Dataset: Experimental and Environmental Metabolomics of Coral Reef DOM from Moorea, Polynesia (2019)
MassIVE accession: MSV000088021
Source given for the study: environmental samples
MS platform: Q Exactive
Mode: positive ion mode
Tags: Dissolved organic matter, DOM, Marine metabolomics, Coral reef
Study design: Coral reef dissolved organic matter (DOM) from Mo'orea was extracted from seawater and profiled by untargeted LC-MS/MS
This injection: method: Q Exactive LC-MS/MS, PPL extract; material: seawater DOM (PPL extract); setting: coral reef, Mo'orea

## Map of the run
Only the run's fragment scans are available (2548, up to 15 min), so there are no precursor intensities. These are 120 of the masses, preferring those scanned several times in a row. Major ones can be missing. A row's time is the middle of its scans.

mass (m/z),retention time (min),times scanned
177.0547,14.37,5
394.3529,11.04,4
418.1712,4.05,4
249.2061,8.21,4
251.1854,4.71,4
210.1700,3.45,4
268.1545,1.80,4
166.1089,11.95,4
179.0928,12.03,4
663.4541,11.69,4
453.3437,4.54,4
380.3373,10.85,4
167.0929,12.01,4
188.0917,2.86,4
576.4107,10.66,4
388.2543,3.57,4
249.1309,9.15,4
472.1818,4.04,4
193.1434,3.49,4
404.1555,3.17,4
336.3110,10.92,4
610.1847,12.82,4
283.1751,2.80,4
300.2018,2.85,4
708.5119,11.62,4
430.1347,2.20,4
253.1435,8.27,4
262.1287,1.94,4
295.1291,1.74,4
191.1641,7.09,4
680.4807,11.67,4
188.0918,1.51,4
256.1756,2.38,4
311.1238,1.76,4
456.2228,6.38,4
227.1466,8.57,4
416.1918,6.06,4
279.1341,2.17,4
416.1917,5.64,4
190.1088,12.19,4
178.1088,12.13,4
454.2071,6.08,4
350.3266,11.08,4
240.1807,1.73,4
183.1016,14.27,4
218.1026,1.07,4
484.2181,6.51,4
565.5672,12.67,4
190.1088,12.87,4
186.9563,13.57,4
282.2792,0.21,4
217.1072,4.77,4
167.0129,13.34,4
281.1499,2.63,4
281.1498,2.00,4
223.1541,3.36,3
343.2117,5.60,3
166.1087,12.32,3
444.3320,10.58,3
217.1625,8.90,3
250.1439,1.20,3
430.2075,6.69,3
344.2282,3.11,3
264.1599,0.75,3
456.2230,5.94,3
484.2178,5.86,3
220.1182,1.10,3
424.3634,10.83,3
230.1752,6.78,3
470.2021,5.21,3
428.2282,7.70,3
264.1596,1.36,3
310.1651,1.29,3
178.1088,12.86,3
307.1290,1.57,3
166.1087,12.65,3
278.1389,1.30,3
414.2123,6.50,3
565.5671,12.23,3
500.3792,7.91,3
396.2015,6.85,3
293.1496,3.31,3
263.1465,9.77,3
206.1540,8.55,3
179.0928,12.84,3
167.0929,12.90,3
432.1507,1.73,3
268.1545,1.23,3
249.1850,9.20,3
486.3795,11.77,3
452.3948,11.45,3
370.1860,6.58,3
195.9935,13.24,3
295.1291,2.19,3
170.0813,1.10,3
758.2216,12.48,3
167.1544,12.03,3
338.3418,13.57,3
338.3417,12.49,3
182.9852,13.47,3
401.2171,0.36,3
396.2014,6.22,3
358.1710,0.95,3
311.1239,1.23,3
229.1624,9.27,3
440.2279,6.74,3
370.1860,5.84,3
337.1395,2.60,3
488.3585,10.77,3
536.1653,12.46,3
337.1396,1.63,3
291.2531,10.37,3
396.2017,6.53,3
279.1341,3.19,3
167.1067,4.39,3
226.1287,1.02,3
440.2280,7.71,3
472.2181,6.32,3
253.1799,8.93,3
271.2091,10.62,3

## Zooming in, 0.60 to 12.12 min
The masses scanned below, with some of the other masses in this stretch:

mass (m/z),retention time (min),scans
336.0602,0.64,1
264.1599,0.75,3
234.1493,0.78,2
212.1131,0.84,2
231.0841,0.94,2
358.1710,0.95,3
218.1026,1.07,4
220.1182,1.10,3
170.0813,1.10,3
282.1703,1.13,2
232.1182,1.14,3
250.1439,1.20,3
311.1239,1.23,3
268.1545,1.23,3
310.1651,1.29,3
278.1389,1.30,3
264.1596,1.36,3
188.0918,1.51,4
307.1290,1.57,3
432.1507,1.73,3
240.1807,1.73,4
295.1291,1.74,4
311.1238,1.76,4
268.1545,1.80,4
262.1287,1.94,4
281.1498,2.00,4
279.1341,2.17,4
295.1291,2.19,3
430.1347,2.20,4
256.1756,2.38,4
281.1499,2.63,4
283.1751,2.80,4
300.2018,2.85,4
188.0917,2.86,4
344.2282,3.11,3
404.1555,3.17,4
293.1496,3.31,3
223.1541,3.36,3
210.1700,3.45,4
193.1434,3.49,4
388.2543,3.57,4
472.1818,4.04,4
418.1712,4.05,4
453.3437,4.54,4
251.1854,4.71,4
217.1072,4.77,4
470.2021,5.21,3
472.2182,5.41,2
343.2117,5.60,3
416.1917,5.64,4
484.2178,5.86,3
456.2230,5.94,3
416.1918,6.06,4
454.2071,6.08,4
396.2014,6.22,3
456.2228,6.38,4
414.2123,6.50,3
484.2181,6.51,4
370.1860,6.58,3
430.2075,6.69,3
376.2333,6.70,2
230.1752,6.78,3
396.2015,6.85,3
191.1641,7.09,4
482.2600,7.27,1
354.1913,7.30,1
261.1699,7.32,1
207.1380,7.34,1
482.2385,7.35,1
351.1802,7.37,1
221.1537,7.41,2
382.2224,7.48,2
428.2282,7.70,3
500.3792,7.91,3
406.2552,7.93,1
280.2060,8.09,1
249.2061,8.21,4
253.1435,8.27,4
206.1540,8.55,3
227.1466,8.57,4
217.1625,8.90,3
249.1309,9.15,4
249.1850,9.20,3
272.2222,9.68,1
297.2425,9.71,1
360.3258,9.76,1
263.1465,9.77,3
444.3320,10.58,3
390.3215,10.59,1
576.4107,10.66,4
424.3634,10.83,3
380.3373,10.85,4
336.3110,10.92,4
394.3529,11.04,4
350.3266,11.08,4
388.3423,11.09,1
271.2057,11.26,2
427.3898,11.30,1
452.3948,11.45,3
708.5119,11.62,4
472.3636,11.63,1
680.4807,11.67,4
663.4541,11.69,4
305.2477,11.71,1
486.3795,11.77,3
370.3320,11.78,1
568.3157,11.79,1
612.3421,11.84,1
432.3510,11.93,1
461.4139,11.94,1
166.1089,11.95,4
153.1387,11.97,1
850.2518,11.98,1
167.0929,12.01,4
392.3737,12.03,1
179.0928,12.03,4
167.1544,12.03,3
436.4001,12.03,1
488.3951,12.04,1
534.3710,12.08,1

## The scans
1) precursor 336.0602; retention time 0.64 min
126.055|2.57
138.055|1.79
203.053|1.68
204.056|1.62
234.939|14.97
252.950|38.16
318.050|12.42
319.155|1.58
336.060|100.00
Likely inorganic or metal-containing ion. Confidence 0.80.

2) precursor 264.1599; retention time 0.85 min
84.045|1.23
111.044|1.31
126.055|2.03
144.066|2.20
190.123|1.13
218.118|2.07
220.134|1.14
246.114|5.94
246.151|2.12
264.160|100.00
The ion is C15H22NO3+. Confidence 0.94.
Peaks:
  264.160 C15H22NO3+ (precursor)
  220.134 C13H18NO2+ loss of C2H4O
  218.118 C13H16NO2+ loss of C2H6O
  190.123 C12H16NO+ loss of C3H6O2
  144.066 C6H10NO3+
  126.055 C6H8NO2+
  111.044 C6H7O2+
  84.045 C4H6NO+

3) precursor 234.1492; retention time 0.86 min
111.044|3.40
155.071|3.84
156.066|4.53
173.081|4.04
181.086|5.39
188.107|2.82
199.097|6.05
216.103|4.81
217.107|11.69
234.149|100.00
Ion formula probably C14H20NO2+. This scan alone may not settle the call.

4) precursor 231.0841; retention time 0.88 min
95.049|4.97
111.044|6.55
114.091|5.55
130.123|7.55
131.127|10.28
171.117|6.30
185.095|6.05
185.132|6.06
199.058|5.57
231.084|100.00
Ion formula probably C8H16NaO6+. This scan alone may not settle the call. Confidence 0.89.
Peaks:
  231.084 C8H16NaO6+ (precursor)
  199.058 C7H12NaO5+ loss of CH4O
  111.044 C6H7O2+
  95.049 C6H7O+

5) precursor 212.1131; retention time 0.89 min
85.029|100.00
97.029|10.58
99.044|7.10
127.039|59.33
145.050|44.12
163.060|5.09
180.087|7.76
[M+NH4]+ of C7H14O6; a weak lead is Methyl beta-galactoside, COC1OC(CO)C(O)C(O)C1O or something close to it. Confidence 0.50. Likely class: Organooxygen compounds.
Peaks:
  180.087 C6H14NO5+ loss of CH4O
  163.060 C6H11O5+
  145.050 C6H9O4+
  127.039 C6H7O3+
  99.044 C5H7O2+
  97.029 C5H5O2+
  85.029 C4H5O2+

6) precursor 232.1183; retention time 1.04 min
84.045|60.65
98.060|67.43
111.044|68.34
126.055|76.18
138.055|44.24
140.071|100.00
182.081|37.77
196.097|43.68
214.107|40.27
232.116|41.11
The ion is C10H18NO5+. This scan alone may not settle the call. Confidence 0.98.
Peaks:
  232.116 C10H18NO5+ (precursor)
  214.107 C10H16NO4+ loss of H2O
  196.097 C10H14NO3+ loss of 2 H2O
  182.081 C9H12NO3+
  140.071 C7H10NO2+ loss of C3H8O3
  138.055 C7H8NO2+
  126.055 C6H8NO2+
  111.044 C6H7O2+
  98.060 C5H8NO+
  84.045 C4H6NO+

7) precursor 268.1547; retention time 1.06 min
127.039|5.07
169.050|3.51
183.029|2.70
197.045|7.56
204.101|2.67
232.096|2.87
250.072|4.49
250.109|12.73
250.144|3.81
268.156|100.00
Ion formula probably C14H22NO4+.

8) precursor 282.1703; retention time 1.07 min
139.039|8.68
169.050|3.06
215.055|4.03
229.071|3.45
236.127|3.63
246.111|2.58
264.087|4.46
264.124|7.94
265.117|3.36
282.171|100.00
Ion formula probably C15H24NO4+. Confidence 0.67.
Peaks:
  282.171 C15H24NO4+ (precursor)
  236.127 C13H18NO3+ loss of C2H6O
  169.050 C8H9O4+
  139.039 C7H7O3+

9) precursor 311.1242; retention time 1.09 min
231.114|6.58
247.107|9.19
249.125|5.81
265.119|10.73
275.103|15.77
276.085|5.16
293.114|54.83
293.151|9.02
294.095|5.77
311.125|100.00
Likely formula C14H18N2O6 ([M+H]+, ion C14H19N2O6+). Confidence 0.85.
Peaks:
  311.125 C14H19N2O6+ (precursor)
  293.114 C14H17N2O5+ loss of H2O
  275.103 C14H15N2O4+ loss of 2 H2O
  265.119 C13H17N2O4+ loss of CH2O2
  247.107 C13H15N2O3+ loss of CH2O2 + H2O
  231.114 C13H15N2O2+ loss of CH4O4

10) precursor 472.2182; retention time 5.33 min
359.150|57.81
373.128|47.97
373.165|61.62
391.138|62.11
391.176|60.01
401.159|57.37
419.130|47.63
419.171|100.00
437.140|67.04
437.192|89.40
The ion is C22H34NO10+. Confidence 0.91.
Peaks:
  419.171 C22H27O8+ loss of 2 H2O + NH3
  401.159 C22H25O7+
  391.176 C21H27O7+
  391.138 C20H23O8+
  373.165 C21H25O6+
  373.128 C20H21O7+
  359.150 C20H23O6+

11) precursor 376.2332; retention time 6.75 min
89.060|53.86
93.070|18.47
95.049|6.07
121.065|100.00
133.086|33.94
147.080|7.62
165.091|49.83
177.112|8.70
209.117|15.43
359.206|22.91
Likely OCCOCCOCCOCCOCCOCCOc1ccccc1 (C18H30O7, [M+NH4]+). Confidence 0.76. Likely class: Phenol ethers.
Peaks:
  359.206 C18H31O7+ loss of NH3
  177.112 C8H17O4+ (piece *CCOCCOCCOCCO)
  165.091 C10H13O2+ (piece *CCOCCOc1ccccc1)
  147.080 C10H11O+
  133.086 C6H13O3+ (piece *CCOCCOCCO)
  121.065 C8H9O+ (piece *CCOc1ccccc1)
  95.049 C6H7O+ (piece *Oc1ccccc1)
  93.070 C7H9+
  89.060 C4H9O2+ (piece *CCOCCO)
Structure candidates for C18H30O7 [M+NH4]+, most likely first:
  OCCOCCOCCOCCOCCOCCOc1ccccc1: 76%
  other: 24%

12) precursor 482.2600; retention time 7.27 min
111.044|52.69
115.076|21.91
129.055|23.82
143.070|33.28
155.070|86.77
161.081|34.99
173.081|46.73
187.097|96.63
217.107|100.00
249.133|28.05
Likely formula C21H36O11 ([M+NH4]+, ion C21H40NO11+). Confidence 0.90.
Peaks:
  249.133 C11H21O6+
  217.107 C10H17O5+
  187.097 C9H15O4+
  173.081 C8H13O4+
  161.081 C7H13O4+
  155.070 C8H11O3+
  143.070 C7H11O3+
  129.055 C6H9O3+
  115.076 C6H11O2+
  111.044 C6H7O2+

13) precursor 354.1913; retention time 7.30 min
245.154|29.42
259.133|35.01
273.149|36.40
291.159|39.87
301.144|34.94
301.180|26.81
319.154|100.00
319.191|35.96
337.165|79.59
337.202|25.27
Likely formula C18H24O6 ([M+NH4]+, ion C18H28NO6+). Confidence 0.95.
Peaks:
  337.165 C18H25O6+ loss of NH3
  319.154 C18H23O5+ loss of H2O + NH3
  301.144 C18H21O4+ loss of 2 H2O + NH3
  291.159 C17H23O4+ loss of CH5NO2
  273.149 C17H21O3+
  259.133 C16H19O3+
  245.154 C16H21O2+

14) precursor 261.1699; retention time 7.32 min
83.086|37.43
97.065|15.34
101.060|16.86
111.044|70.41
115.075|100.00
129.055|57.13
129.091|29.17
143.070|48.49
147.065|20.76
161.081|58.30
Likely formula C13H24O5 ([M+H]+, ion C13H25O5+). Confidence 0.99.
Peaks:
  161.081 C7H13O4+
  147.065 C6H11O4+
  143.070 C7H11O3+
  129.091 C7H13O2+
  129.055 C6H9O3+
  115.075 C6H11O2+
  111.044 C6H7O2+
  101.060 C5H9O2+
  97.065 C6H9O+
  83.086 C6H11+
Structure candidates for C13H24O5 [M+H]+, most likely first:
  6-O-(6-hydroxyhexyl) 1-O-methyl hexanedioate, COC(=O)CCCCC(=O)OCCCCCCO: 10%
  other: 90%

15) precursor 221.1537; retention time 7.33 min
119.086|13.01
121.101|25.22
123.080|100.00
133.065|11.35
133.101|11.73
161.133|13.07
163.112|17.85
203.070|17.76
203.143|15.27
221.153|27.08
The ion is C14H21O2+. Confidence 1.00.
Peaks:
  221.153 C14H21O2+ (precursor)
  203.143 C14H19O+ loss of H2O
  163.112 C11H15O+ loss of C3H6O
  161.133 C12H17+ loss of C2H4O2
  133.101 C10H13+ loss of C4H8O2
  133.065 C9H9O+ loss of C5H12O
  123.080 C8H11O+ loss of C6H10O
  121.101 C9H13+
  119.086 C9H11+

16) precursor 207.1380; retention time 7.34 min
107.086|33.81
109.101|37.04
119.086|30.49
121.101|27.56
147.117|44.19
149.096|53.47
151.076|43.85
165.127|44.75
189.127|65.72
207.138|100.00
The ion is C13H19O2+. Confidence 1.00.
Peaks:
  207.138 C13H19O2+ (precursor)
  189.127 C13H17O+ loss of H2O
  165.127 C11H17O+ loss of C2H2O
  151.076 C9H11O2+ loss of C4H8
  149.096 C10H13O+ loss of C3H6O
  147.117 C11H15+ loss of C2H4O2
  121.101 C9H13+ loss of C4H6O2
  119.086 C9H11+ loss of C4H8O2
  109.101 C8H13+ loss of C5H6O2
  107.086 C8H11+
Structure candidates for C13H18O2 [M+H]+, most likely first:
  3,5,5-trimethyl-4-[(E)-3-oxobut-1-enyl]cyclohex-3-en-1-one, CC(=O)C=CC1=C(C)CC(=O)CC1(C)C: 7%
  4-Oxo-b-ionone, CC(=O)C=CC1=C(C)C(=O)CCC1(C)C: 4%
  other: 89%

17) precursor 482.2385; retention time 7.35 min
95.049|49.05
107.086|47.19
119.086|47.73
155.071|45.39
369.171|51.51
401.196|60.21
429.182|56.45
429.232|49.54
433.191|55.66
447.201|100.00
Likely formula C24H32O9 ([M+NH4]+, ion C24H36NO9+). Confidence 0.96.
Peaks:
  447.201 C24H31O8+ loss of H2O + NH3
  401.196 C23H29O6+
  155.071 C8H11O3+
  119.086 C9H11+
  107.086 C8H11+
  95.049 C6H7O+

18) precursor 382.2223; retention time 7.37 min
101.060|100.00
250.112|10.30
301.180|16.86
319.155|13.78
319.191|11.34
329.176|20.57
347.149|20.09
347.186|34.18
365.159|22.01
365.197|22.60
Likely formula C20H28O6 ([M+NH4]+, ion C20H32NO6+). Confidence 0.95.
Peaks:
  347.186 C20H27O5+ loss of H2O + NH3
  329.176 C20H25O4+ loss of 2 H2O + NH3
  319.191 C19H27O4+ loss of CH5NO2
  319.155 C18H23O5+
  301.180 C19H25O3+
  101.060 C5H9O2+

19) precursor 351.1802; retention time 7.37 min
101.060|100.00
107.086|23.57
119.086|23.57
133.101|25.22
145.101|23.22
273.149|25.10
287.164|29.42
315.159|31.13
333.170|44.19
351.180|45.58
Likely formula C19H26O6 ([M+H]+, ion C19H27O6+). Confidence 0.88.
Peaks:
  351.180 C19H27O6+ (precursor)
  333.170 C19H25O5+ loss of H2O
  315.159 C19H23O4+ loss of 2 H2O
  287.164 C18H23O3+ loss of CH2O2 + H2O
  273.149 C17H21O3+ loss of C2H6O3
  145.101 C11H13+
  133.101 C10H13+
  119.086 C9H11+
  107.086 C8H11+
  101.060 C5H9O2+

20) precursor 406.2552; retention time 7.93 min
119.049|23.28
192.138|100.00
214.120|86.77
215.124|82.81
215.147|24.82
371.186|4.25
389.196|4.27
Ion formula probably C24H34N2NaO2+. What was isolated is the M+1 isotope of that ion. Confidence 0.58.

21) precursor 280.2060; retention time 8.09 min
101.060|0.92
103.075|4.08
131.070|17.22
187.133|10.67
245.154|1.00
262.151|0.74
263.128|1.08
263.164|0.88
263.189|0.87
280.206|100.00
Low-mass fragments fit 103.075 C5H11O2+. No formula scored well. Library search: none.

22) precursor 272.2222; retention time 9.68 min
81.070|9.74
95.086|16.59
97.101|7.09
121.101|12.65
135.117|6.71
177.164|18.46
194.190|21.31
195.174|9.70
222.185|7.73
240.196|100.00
The ion is C15H30NO3+. Confidence 1.00.
Peaks:
  240.196 C14H26NO2+ loss of CH4O
  222.185 C14H24NO+
  195.174 C13H23O+ loss of C2H7NO2
  194.190 C13H24N+ loss of C2H6O3
  177.164 C13H21+
  135.117 C10H15+
  121.101 C9H13+
  97.101 C7H13+
  95.086 C7H11+
  81.070 C6H9+

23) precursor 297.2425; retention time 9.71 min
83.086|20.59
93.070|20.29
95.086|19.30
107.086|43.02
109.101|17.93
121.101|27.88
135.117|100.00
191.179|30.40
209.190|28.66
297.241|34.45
The ion is C18H33O3+. Confidence 1.00.
Peaks:
  297.241 C18H33O3+ (precursor)
  209.190 C14H25O+ loss of C4H8O2
  191.179 C14H23+
  135.117 C10H15+
  121.101 C9H13+
  109.101 C8H13+
  107.086 C8H11+
  95.086 C7H11+
  93.070 C7H9+
  83.086 C6H11+

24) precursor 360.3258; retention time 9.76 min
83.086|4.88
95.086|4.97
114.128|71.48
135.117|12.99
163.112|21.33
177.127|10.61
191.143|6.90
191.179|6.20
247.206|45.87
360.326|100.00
The ion is C24H42NO+. Confidence 0.94.
Peaks:
  360.326 C24H42NO+ (precursor)
  247.206 C17H27O+
  191.179 C14H23+
  191.143 C13H19O+
  177.127 C12H17O+
  163.112 C11H15O+
  135.117 C10H15+
  114.128 C7H16N+
  95.086 C7H11+
  83.086 C6H11+

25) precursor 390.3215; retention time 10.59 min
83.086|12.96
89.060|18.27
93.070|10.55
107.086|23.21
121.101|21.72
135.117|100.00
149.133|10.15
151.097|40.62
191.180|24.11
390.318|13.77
Likely formula C21H40O5 ([M+NH4]+, ion C21H44NO5+). Confidence 0.90.
Peaks:
  390.318 C21H44NO5+ (precursor)
  191.180 C14H23+
  151.097 C6H15O4+
  149.133 C11H17+
  135.117 C10H15+
  121.101 C9H13+
  107.086 C8H11+
  93.070 C7H9+
  83.086 C6H11+

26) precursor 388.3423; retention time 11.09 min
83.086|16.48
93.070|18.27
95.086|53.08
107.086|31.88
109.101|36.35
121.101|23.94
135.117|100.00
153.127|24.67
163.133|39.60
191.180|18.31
Likely formula C22H42O4 ([M+NH4]+, ion C22H46NO4+). Confidence 0.95.
Peaks:
  191.180 C14H23+
  163.133 C8H19O3+
  153.127 C10H17O+
  135.117 C10H15+
  121.101 C9H13+
  109.101 C8H13+
  107.086 C8H11+
  95.086 C7H11+
  93.070 C7H9+
  83.086 C6H11+

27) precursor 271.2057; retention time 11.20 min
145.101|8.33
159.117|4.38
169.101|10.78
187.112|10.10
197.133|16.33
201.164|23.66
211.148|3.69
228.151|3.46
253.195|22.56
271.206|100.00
The ion is C19H27O+. Confidence 1.00.
Peaks:
  271.206 C19H27O+ (precursor)
  253.195 C19H25+ loss of H2O
  228.151 C16H20O+•
  211.148 C16H19+ loss of C3H8O
  201.164 C15H21+ loss of C4H6O
  197.133 C15H17+ loss of C4H10O
  187.112 C13H15O+ loss of C6H12
  169.101 C13H13+
  159.117 C12H15+
  145.101 C11H13+

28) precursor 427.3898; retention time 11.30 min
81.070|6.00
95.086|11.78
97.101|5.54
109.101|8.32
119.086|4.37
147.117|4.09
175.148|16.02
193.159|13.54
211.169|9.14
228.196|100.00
The ion is C25H51N2O3+. This ion alone may not settle the call. Confidence 0.91.
Peaks:
  228.196 C13H26NO2+
  211.169 C13H23O2+
  193.159 C13H21O+
  175.148 C13H19+
  147.117 C11H15+
  119.086 C9H11+
  109.101 C8H13+
  97.101 C7H13+
  95.086 C7H11+
  81.070 C6H9+

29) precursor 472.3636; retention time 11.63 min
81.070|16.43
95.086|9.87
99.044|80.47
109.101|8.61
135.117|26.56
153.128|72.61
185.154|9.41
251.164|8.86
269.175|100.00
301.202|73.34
The ion is C26H50NO6+. Confidence 0.96.
Peaks:
  301.202 C16H29O5+
  269.175 C15H25O4+
  251.164 C15H23O3+
  185.154 C11H21O2+
  153.128 C10H17O+
  135.117 C10H15+
  109.101 C8H13+
  99.044 C5H7O2+
  95.086 C7H11+
  81.070 C6H9+

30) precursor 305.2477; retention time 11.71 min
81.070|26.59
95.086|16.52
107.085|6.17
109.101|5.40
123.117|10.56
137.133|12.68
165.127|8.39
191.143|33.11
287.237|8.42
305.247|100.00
Likely formula C20H32O2 ([M+H]+, ion C20H33O2+). Confidence 0.93.
Peaks:
  305.247 C20H33O2+ (precursor)
  287.237 C20H31O+ loss of H2O
  191.143 C13H19O+
  165.127 C11H17O+
  137.133 C10H17+
  123.117 C9H15+
  109.101 C8H13+
  107.085 C8H11+
  95.086 C7H11+
  81.070 C6H9+

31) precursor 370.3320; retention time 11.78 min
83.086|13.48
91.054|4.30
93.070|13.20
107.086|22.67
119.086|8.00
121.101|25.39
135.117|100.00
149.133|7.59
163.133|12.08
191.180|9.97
Ion formula probably C22H44NO3+. Confidence 0.78.
Peaks:
  191.180 C14H23+
  163.133 C8H19O3+
  149.133 C11H17+
  135.117 C10H15+
  121.101 C9H13+
  119.086 C9H11+
  107.086 C8H11+
  93.070 C7H9+
  91.054 C7H7+
  83.086 C6H11+

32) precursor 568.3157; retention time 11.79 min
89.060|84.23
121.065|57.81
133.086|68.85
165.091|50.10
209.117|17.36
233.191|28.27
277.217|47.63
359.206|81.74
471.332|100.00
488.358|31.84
The ion is C26H50NO10S+. Confidence 0.98. Likely class: Benzene and substituted derivatives.
Peaks:
  488.358 C26H50NO7+ loss of SO3
  471.332 C26H47O7+ loss of H3NO3S
  359.206 C18H31O7+
  277.217 C18H29O2+
  233.191 C16H25O+
  209.117 C12H17O3+
  165.091 C10H13O2+
  133.086 C6H13O3+
  121.065 C8H9O+
  89.060 C4H9O2+

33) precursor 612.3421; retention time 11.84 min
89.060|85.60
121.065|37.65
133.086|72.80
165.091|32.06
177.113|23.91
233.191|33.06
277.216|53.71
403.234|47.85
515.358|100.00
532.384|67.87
The ion is C28H54NO11S+. Confidence 0.97. Likely class: Benzene and substituted derivatives.
Peaks:
  532.384 C28H54NO8+ loss of SO3
  515.358 C28H51O8+ loss of H3NO3S
  403.234 C20H35O8+
  277.216 C18H29O2+
  233.191 C16H25O+
  177.113 C8H17O4+
  165.091 C10H13O2+
  133.086 C6H13O3+
  121.065 C8H9O+
  89.060 C4H9O2+

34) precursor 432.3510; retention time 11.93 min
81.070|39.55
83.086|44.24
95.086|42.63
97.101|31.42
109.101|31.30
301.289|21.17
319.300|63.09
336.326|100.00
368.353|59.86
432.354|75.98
Ranked ion formulas (unconfirmed): C24H50NO3S+, score 0.78. The first would be C24H49NO3S as [M+H]+. If C24H50NO3S+: fragment formulas: 368.353 C23H46NO2+, 336.326 C22H42NO+, 319.300 C22H39O+, 301.289 C22H37+, 109.101 C8H13+, 97.101 C7H13+, 95.086 C7H11+, 83.086 C6H11+, 81.070 C6H9+. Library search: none.

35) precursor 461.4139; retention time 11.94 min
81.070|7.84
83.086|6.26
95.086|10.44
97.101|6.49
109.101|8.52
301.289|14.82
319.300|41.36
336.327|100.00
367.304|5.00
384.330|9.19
Low-mass fragments fit 109.101 C8H13+, 97.101 C7H13+, 95.086 C7H11+, 83.086 C6H11+, 81.070 C6H9+. No formula scored well. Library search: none.

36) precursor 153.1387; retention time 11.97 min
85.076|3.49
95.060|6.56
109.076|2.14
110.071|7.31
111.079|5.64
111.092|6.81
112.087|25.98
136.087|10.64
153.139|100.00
Ion formula probably C9H17N2+. The call may need more than this one scan.

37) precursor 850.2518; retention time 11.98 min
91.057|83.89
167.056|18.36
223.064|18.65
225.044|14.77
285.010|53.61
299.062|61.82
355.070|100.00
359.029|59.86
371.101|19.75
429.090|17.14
Likely siloxane background ion. Confidence 0.95.

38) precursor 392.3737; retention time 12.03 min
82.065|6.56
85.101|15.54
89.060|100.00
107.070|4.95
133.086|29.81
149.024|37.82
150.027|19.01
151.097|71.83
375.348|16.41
[M+NH4]+ of C22H46O4; a weak lead is 2-[2-(2-hexadecoxyethoxy)ethoxy]ethanol, CCCCCCCCCCCCCCCCOCCOCCOCCO or something close to it. Confidence 0.70. Likely class: Organooxygen compounds.
Peaks:
  375.348 C22H47O4+ loss of NH3
  151.097 C6H15O4+
  107.070 C4H11O3+
  85.101 C6H13+

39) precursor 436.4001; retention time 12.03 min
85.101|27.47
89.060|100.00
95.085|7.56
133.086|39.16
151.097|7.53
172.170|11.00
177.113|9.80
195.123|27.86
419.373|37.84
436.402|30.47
Likely 2-[2-[2-(2-hexadecoxyethoxy)ethoxy]ethoxy]ethanol, CCCCCCCCCCCCCCCCOCCOCCOCCOCCO or a close isomer (C24H50O5, [M+NH4]+). Confidence 0.71. Likely class: Organooxygen compounds.
Peaks:
  436.402 C24H54NO5+ (precursor)
  419.373 C24H51O5+ loss of NH3
  195.123 C8H19O5+
  172.170 C10H22NO+
  151.097 C6H15O4+
  95.085 C7H11+
  85.101 C6H13+

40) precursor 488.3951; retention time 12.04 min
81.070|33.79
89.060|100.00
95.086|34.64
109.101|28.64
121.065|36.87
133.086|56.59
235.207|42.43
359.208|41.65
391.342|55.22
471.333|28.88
Likely formula C27H50O6 ([M+NH4]+, ion C27H54NO6+). Confidence 0.82.
Peaks:
  391.342 C22H47O5+ loss of C5H7NO
  235.207 C16H27O+
  121.065 C8H9O+
  109.101 C8H13+
  95.086 C7H11+
  81.070 C6H9+

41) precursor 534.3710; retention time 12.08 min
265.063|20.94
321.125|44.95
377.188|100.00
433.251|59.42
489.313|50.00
Neutral losses: C2H7N to 489.313. Ranked ion formulas (unconfirmed): C31H53NO4P+, score 0.40. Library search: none.

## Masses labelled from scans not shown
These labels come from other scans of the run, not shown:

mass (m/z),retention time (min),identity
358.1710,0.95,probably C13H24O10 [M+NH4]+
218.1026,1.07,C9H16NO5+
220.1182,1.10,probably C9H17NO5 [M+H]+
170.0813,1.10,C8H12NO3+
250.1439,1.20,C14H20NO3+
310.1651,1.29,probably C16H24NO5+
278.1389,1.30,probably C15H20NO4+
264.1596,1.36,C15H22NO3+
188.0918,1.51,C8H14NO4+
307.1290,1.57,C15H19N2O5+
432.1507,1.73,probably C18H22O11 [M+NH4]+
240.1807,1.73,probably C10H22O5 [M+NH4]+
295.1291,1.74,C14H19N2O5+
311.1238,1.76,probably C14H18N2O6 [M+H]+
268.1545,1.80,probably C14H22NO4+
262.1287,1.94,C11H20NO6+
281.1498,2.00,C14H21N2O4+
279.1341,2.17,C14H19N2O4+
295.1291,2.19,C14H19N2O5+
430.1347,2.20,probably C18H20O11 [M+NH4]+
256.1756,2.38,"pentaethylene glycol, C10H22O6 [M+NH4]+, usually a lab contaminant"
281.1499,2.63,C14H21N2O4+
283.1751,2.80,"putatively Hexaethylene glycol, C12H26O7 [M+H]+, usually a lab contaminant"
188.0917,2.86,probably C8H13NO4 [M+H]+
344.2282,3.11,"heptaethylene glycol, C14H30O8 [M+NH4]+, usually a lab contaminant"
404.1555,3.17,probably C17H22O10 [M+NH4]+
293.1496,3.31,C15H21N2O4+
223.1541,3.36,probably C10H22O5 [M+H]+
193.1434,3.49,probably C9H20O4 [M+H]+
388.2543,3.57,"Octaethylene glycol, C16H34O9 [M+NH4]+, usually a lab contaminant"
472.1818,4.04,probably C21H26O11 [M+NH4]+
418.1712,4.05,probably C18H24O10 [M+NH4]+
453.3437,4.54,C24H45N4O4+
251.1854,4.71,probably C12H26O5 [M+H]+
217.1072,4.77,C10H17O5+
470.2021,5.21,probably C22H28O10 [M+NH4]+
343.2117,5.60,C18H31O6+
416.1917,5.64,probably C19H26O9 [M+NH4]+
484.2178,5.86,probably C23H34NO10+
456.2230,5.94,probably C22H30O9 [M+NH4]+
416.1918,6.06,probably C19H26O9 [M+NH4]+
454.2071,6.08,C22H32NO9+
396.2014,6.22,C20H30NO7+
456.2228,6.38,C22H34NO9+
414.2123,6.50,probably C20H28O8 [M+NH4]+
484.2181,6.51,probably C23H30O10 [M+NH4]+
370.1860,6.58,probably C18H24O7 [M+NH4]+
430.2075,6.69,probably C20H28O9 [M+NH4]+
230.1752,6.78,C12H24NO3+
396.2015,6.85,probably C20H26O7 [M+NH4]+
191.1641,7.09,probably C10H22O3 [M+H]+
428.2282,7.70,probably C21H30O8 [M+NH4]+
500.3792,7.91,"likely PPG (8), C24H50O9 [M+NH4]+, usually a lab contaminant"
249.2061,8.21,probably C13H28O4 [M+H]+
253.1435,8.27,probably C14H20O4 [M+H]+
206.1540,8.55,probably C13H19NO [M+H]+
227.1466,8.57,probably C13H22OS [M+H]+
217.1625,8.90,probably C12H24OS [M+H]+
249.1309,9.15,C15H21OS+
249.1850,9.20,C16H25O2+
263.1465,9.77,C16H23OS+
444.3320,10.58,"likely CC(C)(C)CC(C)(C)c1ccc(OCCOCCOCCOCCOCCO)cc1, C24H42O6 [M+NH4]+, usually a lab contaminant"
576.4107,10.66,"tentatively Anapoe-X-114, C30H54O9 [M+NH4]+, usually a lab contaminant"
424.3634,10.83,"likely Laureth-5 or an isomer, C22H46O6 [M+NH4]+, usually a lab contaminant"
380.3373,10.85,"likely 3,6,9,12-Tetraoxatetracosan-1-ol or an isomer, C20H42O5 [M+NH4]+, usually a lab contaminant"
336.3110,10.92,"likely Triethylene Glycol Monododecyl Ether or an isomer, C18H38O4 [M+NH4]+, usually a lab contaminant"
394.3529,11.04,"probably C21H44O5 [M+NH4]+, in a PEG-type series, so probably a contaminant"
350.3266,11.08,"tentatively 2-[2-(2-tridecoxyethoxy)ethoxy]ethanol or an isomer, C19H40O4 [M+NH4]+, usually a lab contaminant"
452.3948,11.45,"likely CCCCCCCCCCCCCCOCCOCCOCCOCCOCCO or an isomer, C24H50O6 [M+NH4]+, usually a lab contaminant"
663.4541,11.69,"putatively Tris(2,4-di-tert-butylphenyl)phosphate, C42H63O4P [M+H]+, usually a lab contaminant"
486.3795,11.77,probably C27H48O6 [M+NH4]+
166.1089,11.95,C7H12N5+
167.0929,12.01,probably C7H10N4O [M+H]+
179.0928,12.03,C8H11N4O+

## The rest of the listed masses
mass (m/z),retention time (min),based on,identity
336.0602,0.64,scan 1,probably an inorganic or metal-containing ion
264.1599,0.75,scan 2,C15H22NO3+
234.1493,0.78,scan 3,tentatively C14H20NO2+
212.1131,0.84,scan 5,"tentatively Methyl beta-galactoside or an isomer, C7H14O6 [M+NH4]+"
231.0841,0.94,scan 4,tentatively C8H16NaO6+
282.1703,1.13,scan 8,tentatively C15H24NO4+
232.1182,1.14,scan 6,probably C10H18NO5+
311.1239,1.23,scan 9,probably C14H18N2O6 [M+H]+
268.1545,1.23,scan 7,tentatively C14H22NO4+
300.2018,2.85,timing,"probably [M+NH4]+ of the molecule that gives 283.1751 (putatively Hexaethylene glycol), usually a lab contaminant"
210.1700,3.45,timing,probably [M+NH4]+ of the molecule that gives 193.1434 (C9H20O4)
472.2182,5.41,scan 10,C22H34NO10+
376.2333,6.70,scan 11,"likely OCCOCCOCCOCCOCCOCCOc1ccccc1, C18H30O7 [M+NH4]+, usually a lab contaminant"
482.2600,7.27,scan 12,probably C21H36O11 [M+NH4]+
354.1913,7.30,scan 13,probably C18H24O6 [M+NH4]+
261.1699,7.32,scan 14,probably C13H24O5 [M+H]+
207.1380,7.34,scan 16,C13H19O2+
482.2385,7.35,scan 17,probably C24H32O9 [M+NH4]+
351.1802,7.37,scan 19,probably C19H26O6 [M+H]+
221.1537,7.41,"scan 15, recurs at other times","C14H21O2+ (perhaps background, or a peak's tail)"
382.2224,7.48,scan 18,probably C20H28O6 [M+NH4]+
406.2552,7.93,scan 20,perhaps an isotope peak of C24H34N2NaO2+
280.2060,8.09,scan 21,unknown
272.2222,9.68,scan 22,C15H30NO3+
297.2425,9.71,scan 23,C18H33O3+
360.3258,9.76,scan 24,C24H42NO+
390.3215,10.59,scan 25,probably C21H40O5 [M+NH4]+
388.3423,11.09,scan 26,probably C22H42O4 [M+NH4]+
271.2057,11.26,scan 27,C19H27O+
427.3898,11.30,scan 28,probably C25H51N2O3+
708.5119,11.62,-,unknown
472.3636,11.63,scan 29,C26H50NO6+
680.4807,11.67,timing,"probably [M+NH4]+ of the molecule that gives 663.4541 (putatively Tris(2,4-di-tert-butylphenyl)phosphate), usually a lab contaminant"
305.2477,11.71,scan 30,probably C20H32O2 [M+H]+
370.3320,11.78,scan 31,tentatively C22H44NO3+
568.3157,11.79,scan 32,C26H50NO10S+
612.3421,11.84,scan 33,C28H54NO11S+
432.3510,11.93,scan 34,unknown
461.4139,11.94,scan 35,unknown
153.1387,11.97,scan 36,tentatively C9H17N2+
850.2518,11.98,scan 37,probably a siloxane background ion
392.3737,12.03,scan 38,"tentatively 2-[2-(2-hexadecoxyethoxy)ethoxy]ethanol or an isomer, C22H46O4 [M+NH4]+, usually a lab contaminant"
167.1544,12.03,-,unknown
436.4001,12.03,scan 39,"likely 2-[2-[2-(2-hexadecoxyethoxy)ethoxy]ethoxy]ethanol or an isomer, C24H50O5 [M+NH4]+, usually a lab contaminant"
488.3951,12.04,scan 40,probably C27H50O6 [M+NH4]+
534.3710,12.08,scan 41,unknown

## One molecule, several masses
- At 2.80 min, 2 masses probably come from one molecule, putatively Hexaethylene glycol (C12H26O7), usually a lab contaminant: 283.1751 [M+H]+ and 300.2018 [M+NH4]+.
- At 3.49 min, 2 masses probably come from one molecule, C9H20O4: 193.1434 [M+H]+ and 210.1700 [M+NH4]+.
- At 11.69 min, 2 masses probably come from one molecule, putatively Tris(2,4-di-tert-butylphenyl)phosphate (C42H63O4P), usually a lab contaminant: 663.4541 [M+H]+ and 680.4807 [M+NH4]+.